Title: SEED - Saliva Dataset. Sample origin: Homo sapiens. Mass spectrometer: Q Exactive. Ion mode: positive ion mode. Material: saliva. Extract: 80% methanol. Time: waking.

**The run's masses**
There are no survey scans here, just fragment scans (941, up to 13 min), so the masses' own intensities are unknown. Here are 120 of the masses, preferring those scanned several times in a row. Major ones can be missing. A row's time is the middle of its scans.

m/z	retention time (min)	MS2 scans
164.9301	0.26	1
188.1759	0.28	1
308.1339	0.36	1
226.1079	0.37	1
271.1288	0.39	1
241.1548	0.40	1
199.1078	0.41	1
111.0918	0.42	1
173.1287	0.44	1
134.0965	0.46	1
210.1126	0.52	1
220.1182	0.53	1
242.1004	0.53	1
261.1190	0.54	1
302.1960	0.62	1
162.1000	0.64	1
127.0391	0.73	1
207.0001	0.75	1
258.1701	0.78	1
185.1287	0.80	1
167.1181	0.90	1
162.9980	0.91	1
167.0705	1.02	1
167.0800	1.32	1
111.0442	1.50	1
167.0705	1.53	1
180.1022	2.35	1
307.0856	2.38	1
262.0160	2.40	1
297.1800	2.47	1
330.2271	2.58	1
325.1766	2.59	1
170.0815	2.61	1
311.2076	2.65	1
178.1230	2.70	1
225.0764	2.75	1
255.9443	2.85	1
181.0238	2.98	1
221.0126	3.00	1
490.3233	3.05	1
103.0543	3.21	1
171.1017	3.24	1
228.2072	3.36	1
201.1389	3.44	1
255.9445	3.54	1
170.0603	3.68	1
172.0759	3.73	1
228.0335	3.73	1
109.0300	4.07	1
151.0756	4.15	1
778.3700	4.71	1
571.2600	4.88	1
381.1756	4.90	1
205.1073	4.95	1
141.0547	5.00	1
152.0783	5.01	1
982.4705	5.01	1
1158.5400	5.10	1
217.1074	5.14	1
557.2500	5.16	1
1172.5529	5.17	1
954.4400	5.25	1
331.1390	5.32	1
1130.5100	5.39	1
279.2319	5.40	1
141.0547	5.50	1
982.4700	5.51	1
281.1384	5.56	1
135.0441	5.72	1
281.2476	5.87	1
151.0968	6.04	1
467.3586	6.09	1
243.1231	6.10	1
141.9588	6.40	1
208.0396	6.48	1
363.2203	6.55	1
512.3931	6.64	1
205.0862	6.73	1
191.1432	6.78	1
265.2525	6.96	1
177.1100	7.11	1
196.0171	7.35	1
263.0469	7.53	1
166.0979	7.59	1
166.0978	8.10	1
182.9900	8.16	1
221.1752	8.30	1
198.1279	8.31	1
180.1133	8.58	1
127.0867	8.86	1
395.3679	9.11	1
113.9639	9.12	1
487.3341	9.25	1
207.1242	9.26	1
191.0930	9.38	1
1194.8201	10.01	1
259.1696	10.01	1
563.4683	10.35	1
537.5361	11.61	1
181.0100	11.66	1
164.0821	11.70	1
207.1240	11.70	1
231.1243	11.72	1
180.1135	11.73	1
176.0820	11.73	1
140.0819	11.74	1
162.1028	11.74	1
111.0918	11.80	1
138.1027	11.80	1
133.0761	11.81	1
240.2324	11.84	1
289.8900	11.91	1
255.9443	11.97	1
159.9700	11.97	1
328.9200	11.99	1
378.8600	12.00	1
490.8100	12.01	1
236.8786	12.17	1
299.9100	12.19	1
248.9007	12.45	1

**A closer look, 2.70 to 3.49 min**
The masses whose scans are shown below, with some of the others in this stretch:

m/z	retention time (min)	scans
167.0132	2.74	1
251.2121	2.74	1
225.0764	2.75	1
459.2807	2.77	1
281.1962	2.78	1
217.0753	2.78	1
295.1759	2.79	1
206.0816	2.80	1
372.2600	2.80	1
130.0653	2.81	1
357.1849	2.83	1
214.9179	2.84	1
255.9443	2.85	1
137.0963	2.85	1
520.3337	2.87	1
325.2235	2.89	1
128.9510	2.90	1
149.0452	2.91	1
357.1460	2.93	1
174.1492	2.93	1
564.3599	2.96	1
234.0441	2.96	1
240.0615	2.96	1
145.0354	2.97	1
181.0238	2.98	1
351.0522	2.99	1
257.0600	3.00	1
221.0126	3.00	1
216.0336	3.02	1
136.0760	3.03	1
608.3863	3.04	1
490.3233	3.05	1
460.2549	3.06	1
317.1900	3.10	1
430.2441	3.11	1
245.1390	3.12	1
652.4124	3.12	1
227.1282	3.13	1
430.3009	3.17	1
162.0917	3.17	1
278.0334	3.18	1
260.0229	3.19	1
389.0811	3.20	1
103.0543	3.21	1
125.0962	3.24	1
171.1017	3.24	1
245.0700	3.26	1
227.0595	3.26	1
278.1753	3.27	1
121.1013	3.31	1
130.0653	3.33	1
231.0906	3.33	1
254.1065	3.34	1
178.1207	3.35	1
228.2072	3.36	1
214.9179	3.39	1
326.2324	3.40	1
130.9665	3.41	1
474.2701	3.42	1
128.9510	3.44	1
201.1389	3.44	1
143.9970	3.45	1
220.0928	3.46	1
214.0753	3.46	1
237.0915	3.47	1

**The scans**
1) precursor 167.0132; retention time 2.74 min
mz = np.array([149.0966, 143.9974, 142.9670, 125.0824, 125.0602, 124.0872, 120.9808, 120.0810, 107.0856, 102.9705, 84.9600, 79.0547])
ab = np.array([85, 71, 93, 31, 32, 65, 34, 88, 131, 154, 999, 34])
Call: Likely calcium adduct ion: CaC5H7N2O2+. Estimated probability 0.86.

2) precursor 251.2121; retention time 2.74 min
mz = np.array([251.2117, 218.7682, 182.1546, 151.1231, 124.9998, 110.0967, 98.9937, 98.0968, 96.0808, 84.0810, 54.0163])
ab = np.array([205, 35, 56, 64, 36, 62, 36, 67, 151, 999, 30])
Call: C15H27N2O+; most likely C15H26N2O as [M+H]+. No structure assigned. Estimated probability 0.88.
Peak formulas, by exact mass:
- 84.0810 = C5H10N+
- 96.0808 = C6H10N+
- 98.0968 = C6H12N+
- 110.0967 = C7H12N+
- 151.1231 = C9H15N2+
- 182.1546 = C11H20NO+
- 251.2117 = C15H27N2O+ (precursor)

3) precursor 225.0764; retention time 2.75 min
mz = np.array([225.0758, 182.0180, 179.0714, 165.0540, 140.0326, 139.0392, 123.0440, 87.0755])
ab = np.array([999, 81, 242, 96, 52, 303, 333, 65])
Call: C11H13O5+; most likely C11H12O5 as [M+H]+. No structure assigned. Estimated probability 0.84.
Peak formulas, by exact mass:
- 123.0440 = C7H7O2+
- 139.0392 = C7H7O3+
- 165.0540 = C9H9O3+
- 179.0714 = C10H11O3+
- 225.0758 = C11H13O5+ (precursor)

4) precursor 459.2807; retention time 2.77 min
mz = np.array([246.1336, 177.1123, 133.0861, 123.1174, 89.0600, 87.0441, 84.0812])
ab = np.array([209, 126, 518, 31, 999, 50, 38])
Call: Likely decaethylene glycol, OCCOCCOCCOCCOCCOCCOCCOCCOCCOCCO (C20H42O11, [M+H]+). Estimated probability 0.90. Class: Organooxygen compounds.
Peak formulas, by exact mass:
- 87.0441 = C4H7O2+
- 89.0600 = C4H9O2+
- 133.0861 = C6H13O3+
- 177.1123 = C8H17O4+
Possible structures for C20H42O11 [M+H]+ (probability):
- decaethylene glycol, OCCOCCOCCOCCOCCOCCOCCOCCOCCOCCO 0.90
- none of these 0.10

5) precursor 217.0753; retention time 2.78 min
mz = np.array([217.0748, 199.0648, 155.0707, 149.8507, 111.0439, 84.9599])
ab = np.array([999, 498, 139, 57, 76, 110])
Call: Neutral losses: H2O to 199.0648. Small ions: 155.0707 C8H11O3+, 111.0439 C6H7O2+. Formula: undetermined. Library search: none.

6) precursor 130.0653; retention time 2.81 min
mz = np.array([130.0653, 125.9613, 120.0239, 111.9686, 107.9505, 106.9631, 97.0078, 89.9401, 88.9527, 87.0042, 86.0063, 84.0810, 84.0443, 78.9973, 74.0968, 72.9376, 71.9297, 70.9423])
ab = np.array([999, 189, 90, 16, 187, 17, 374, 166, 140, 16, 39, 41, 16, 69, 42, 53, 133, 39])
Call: Tentative composition C9H8N+. May be an in-source fragment. Much of the strong signal is not assigned to this ion.

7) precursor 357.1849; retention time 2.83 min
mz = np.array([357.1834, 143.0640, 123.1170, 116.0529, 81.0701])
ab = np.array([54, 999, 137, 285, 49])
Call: Tentative formulas, best first: C17H29N2O4S+, score 0.82. If C17H29N2O4S+: peaks explained: 143.0640 C6H11N2S+, 123.1170 C9H15+, 116.0529 C5H10NS+, 81.0701 C6H9+. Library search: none.

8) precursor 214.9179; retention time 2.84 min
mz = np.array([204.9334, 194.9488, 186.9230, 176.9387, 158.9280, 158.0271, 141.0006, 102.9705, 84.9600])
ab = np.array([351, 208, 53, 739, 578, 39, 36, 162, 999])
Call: Reads as inorganic or metal-containing ion. Estimated probability 0.80.

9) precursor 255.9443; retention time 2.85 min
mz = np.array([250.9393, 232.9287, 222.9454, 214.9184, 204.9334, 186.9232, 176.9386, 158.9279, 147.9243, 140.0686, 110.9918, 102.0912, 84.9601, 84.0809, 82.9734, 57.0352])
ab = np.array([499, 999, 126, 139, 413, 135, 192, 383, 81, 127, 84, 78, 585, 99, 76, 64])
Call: Reads as inorganic or metal-containing ion. Estimated probability 0.80.

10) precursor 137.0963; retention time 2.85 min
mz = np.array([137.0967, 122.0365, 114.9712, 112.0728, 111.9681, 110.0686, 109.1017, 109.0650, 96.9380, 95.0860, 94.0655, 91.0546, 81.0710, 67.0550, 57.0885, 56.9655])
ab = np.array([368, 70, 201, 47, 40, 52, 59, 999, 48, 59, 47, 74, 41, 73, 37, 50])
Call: C9H13O+; most likely C9H12O as [M+H]+. No structure assigned. This scan alone may not settle the call. Estimated probability 0.92.
Peak formulas, by exact mass:
- 67.0550 = C5H7+
- 81.0710 = C6H9+
- 91.0546 = C7H7+
- 95.0860 = C7H11+
- 109.0650 = C7H9O+
- 109.1017 = C8H13+
- 137.0967 = C9H13O+ (precursor)
Possible structures for C9H12O [M+H]+ (probability):
- 4-Methylphenetole, CCOc1ccc(C)cc1 0.19
- 1-Ethoxy-2-methylbenzene, CCOc1ccccc1C 0.05
- 1-ethoxy-3-methylbenzene, CCOc1cccc(C)c1 0.03
- none of these 0.73

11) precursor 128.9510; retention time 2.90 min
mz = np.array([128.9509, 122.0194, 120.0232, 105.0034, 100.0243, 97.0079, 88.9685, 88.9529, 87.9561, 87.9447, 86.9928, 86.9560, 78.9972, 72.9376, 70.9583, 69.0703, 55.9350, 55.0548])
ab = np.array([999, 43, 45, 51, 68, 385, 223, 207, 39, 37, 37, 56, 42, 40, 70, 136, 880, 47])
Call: Reads as inorganic or metal-containing ion. Estimated probability 0.80.

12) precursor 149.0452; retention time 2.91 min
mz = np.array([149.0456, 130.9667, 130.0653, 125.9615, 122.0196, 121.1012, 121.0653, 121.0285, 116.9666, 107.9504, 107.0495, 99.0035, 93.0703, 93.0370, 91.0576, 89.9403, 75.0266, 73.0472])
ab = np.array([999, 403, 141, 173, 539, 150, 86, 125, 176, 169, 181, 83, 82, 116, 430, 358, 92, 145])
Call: Formula: undetermined. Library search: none.

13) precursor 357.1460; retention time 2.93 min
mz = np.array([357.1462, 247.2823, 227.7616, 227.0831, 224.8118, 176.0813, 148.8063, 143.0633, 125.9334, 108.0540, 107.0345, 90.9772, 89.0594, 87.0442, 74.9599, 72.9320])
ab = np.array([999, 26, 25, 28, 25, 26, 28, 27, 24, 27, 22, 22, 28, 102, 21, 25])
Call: Small ions: 107.0345 C3H7O4+, 89.0594 C4H9O2+, 87.0442 C4H7O2+. Formula: undetermined. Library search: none.

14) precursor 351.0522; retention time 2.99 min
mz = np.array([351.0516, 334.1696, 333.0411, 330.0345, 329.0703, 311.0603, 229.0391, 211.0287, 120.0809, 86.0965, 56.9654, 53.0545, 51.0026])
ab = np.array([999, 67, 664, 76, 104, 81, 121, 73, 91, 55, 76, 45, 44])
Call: Neutral losses: H2O to 333.0411. Small ions: 120.0809 C8H10N+, 86.0965 C5H12N+. Formula: undetermined. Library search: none.

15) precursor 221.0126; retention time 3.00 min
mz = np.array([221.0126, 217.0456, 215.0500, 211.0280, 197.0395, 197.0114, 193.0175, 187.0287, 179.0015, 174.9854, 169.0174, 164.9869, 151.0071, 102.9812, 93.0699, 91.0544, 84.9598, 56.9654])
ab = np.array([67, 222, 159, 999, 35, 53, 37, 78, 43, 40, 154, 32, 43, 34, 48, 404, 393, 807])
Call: Likely calcium adduct ion: CaC9H9O4+. Estimated probability 0.66.

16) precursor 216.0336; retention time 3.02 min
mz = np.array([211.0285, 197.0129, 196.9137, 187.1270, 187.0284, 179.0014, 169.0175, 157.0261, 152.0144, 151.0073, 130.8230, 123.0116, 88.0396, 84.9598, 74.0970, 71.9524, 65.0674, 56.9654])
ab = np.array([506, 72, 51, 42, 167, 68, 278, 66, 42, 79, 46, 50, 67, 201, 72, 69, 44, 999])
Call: Likely calcium adduct ion: CaC10H10NO2+. Estimated probability 0.55.

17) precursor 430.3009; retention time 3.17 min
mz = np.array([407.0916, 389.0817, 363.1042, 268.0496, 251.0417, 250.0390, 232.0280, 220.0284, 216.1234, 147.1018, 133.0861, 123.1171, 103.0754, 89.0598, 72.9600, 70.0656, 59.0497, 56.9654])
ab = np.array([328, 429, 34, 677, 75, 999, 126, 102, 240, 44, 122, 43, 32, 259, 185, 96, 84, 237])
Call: The ion is C19H44NO9+. This scan alone may not settle the call. Much of the strong signal is not assigned to this ion.

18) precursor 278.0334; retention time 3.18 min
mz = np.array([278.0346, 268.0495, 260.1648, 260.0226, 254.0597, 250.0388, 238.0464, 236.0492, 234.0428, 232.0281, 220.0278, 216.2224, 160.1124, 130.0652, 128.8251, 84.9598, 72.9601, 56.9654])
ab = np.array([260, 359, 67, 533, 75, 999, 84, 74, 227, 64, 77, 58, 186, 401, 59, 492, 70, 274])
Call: Neutral losses: H2O to 260.0226, CO to 250.0388, CO2 to 234.0428. Small ions: 130.0652 C9H8N+. Formula: undetermined. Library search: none.

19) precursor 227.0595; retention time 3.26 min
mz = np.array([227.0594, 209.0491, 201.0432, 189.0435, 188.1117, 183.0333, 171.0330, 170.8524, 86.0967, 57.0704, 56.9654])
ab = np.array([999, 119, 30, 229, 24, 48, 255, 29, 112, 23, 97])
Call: Reads as metal adduct ion. Estimated probability 0.97.

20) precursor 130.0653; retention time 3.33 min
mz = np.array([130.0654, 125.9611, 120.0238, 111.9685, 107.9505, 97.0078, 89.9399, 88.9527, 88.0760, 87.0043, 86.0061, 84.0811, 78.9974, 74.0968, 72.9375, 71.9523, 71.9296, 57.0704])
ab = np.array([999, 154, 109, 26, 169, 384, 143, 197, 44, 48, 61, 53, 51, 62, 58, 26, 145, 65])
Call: Tentative composition C9H8N+.

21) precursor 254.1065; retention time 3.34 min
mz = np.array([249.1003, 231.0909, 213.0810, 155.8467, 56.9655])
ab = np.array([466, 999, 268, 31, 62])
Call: Reads as metal adduct ion. Estimated probability 0.59.

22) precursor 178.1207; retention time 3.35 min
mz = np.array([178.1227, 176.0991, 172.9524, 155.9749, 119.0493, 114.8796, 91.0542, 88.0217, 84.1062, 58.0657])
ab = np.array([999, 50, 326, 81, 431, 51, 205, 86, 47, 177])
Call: C11H16NO+; most likely C11H15NO as [M+H]+. No structure assigned. Estimated probability 0.88.
Peak formulas, by exact mass:
- 58.0657 = C3H8N+
- 91.0542 = C7H7+
- 119.0493 = C8H7O+
- 178.1227 = C11H16NO+ (precursor)

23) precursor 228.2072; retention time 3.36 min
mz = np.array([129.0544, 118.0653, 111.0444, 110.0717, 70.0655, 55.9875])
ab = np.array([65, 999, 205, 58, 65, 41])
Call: Tentative composition C12H26N3O+. This scan alone may not settle the call. Estimated probability 0.70.
Peak formulas, by exact mass:
- 70.0655 = C4H8N+
- 110.0717 = C5H8N3+
- 118.0653 = C8H8N+

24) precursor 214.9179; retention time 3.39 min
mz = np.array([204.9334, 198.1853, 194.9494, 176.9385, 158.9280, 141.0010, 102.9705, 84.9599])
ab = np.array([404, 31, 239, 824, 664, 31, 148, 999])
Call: Reads as inorganic or metal-containing ion. Estimated probability 0.80.

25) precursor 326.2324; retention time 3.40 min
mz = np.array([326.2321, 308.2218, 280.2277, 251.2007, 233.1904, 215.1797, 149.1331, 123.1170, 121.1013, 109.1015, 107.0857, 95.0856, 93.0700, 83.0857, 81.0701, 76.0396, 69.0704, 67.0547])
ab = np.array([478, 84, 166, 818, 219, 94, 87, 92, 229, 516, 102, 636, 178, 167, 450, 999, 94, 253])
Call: Tentatively the lipid FA 16:2;O amide of glycine (C18H31NO4, [M+H]+). Estimated probability 0.69.
Peak formulas, by exact mass:
- 67.0547 = C5H7+
- 69.0704 = C5H9+
- 76.0396 = C2H6NO2+
- 81.0701 = C6H9+
- 83.0857 = C6H11+
- 93.0700 = C7H9+
- 95.0856 = C7H11+
- 107.0857 = C8H11+
- 109.1015 = C8H13+
- 121.1013 = C9H13+
- 123.1170 = C9H15+
- 149.1331 = C11H17+
- 215.1797 = C16H23+
- 233.1904 = C16H25O+
- 251.2007 = C16H27O2+
- 280.2277 = C17H30NO2+
- 308.2218 = C18H30NO3+
- 326.2321 = C18H32NO4+ (precursor)

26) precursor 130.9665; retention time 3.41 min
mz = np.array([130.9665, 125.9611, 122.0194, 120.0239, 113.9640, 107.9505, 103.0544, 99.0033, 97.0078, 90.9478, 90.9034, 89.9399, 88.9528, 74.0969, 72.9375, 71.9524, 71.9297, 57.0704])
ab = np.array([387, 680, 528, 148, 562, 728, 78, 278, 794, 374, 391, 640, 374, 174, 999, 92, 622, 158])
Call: Likely iron adduct ion: FeC2H5NO2+. Estimated probability 0.97.

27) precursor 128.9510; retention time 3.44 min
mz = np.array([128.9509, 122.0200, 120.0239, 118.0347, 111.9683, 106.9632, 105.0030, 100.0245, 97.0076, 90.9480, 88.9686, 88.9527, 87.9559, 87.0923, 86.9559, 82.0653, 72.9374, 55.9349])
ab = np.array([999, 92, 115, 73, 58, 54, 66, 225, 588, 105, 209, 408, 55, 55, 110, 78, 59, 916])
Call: Reads as inorganic or metal-containing ion. Estimated probability 0.80.

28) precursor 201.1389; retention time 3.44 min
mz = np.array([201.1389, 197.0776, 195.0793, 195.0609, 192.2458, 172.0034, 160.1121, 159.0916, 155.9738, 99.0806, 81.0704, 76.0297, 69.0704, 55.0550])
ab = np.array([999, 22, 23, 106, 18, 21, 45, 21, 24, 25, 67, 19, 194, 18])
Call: Tentative composition C13H17N2+. Estimated probability 0.86.
Peak formulas, by exact mass:
- 55.0550 = C4H7+
- 69.0704 = C5H9+
- 81.0704 = C6H9+
- 159.0916 = C10H11N2+
- 160.1121 = C11H14N+
- 201.1389 = C13H17N2+ (precursor)

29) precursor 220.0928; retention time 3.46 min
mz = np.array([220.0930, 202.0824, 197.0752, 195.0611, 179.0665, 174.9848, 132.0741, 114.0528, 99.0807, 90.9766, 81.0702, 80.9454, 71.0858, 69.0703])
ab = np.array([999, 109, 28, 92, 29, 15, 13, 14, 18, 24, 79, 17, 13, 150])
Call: Neutral losses: H2O to 202.0824. Small ions: 99.0807 C6H11O+, 81.0702 C6H9+, 71.0858 C5H11+. Formula: undetermined. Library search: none.

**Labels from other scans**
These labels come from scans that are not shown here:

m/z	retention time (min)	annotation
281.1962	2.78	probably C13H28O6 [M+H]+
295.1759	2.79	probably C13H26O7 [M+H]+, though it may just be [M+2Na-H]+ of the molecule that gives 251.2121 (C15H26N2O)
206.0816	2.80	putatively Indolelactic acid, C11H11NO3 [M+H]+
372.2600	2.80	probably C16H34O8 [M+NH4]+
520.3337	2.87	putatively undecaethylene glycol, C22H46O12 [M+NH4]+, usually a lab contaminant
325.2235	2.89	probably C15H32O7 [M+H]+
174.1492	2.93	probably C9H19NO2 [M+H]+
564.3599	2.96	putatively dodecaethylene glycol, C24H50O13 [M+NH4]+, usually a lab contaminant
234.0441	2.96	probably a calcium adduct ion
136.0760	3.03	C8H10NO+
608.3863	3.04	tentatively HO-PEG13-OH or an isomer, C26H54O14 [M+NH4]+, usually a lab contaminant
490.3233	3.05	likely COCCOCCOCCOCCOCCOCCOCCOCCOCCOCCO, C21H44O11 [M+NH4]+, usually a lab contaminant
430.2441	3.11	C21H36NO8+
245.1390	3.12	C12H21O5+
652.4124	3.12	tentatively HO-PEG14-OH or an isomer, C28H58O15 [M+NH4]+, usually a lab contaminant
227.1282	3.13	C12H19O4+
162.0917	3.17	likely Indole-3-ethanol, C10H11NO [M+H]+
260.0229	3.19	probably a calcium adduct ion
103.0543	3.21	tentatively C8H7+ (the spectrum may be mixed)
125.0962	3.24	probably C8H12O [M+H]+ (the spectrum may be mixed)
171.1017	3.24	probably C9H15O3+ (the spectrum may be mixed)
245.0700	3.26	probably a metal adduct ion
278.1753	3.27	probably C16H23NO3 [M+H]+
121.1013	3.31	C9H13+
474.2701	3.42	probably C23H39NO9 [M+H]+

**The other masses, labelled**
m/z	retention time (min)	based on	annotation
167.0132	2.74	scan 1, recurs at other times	probably a calcium adduct ion (perhaps background, or a peak's tail)
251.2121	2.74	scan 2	probably C15H26N2O [M+H]+
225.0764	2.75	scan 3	probably C11H12O5 [M+H]+
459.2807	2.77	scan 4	likely decaethylene glycol, C20H42O11 [M+H]+, usually a lab contaminant
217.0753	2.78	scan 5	unknown
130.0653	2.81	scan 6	tentatively C9H8N+ (the spectrum may be mixed)
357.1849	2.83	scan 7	unknown
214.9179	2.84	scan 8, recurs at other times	probably an inorganic or metal-containing ion (perhaps background, or a peak's tail)
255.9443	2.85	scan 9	probably an inorganic or metal-containing ion
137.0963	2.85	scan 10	probably C9H12O [M+H]+
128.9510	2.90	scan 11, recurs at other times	probably an inorganic or metal-containing ion (perhaps background, or a peak's tail)
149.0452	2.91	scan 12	unknown
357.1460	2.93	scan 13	unknown
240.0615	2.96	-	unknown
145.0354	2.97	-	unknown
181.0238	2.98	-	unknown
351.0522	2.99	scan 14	unknown
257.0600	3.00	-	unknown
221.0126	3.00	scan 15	probably a calcium adduct ion
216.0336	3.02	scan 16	probably a calcium adduct ion
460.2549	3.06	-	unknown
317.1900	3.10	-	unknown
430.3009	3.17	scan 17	probably C19H44NO9+ (the spectrum may be mixed)
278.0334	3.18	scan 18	unknown
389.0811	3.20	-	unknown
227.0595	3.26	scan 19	probably a metal adduct ion
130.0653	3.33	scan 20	tentatively C9H8N+
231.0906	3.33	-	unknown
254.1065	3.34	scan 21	probably a metal adduct ion
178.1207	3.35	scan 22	probably C11H15NO [M+H]+
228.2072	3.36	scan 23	tentatively C12H26N3O+
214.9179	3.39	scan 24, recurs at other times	probably an inorganic or metal-containing ion (perhaps background, or a peak's tail)
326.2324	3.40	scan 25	tentatively FA 16:2;O amide of glycine, C18H31NO4 [M+H]+
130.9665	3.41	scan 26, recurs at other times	probably an iron adduct ion (perhaps background, or a peak's tail)
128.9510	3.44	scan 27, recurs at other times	probably an inorganic or metal-containing ion (perhaps background, or a peak's tail)
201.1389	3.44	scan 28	tentatively C13H17N2+
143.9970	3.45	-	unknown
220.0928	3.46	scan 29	unknown
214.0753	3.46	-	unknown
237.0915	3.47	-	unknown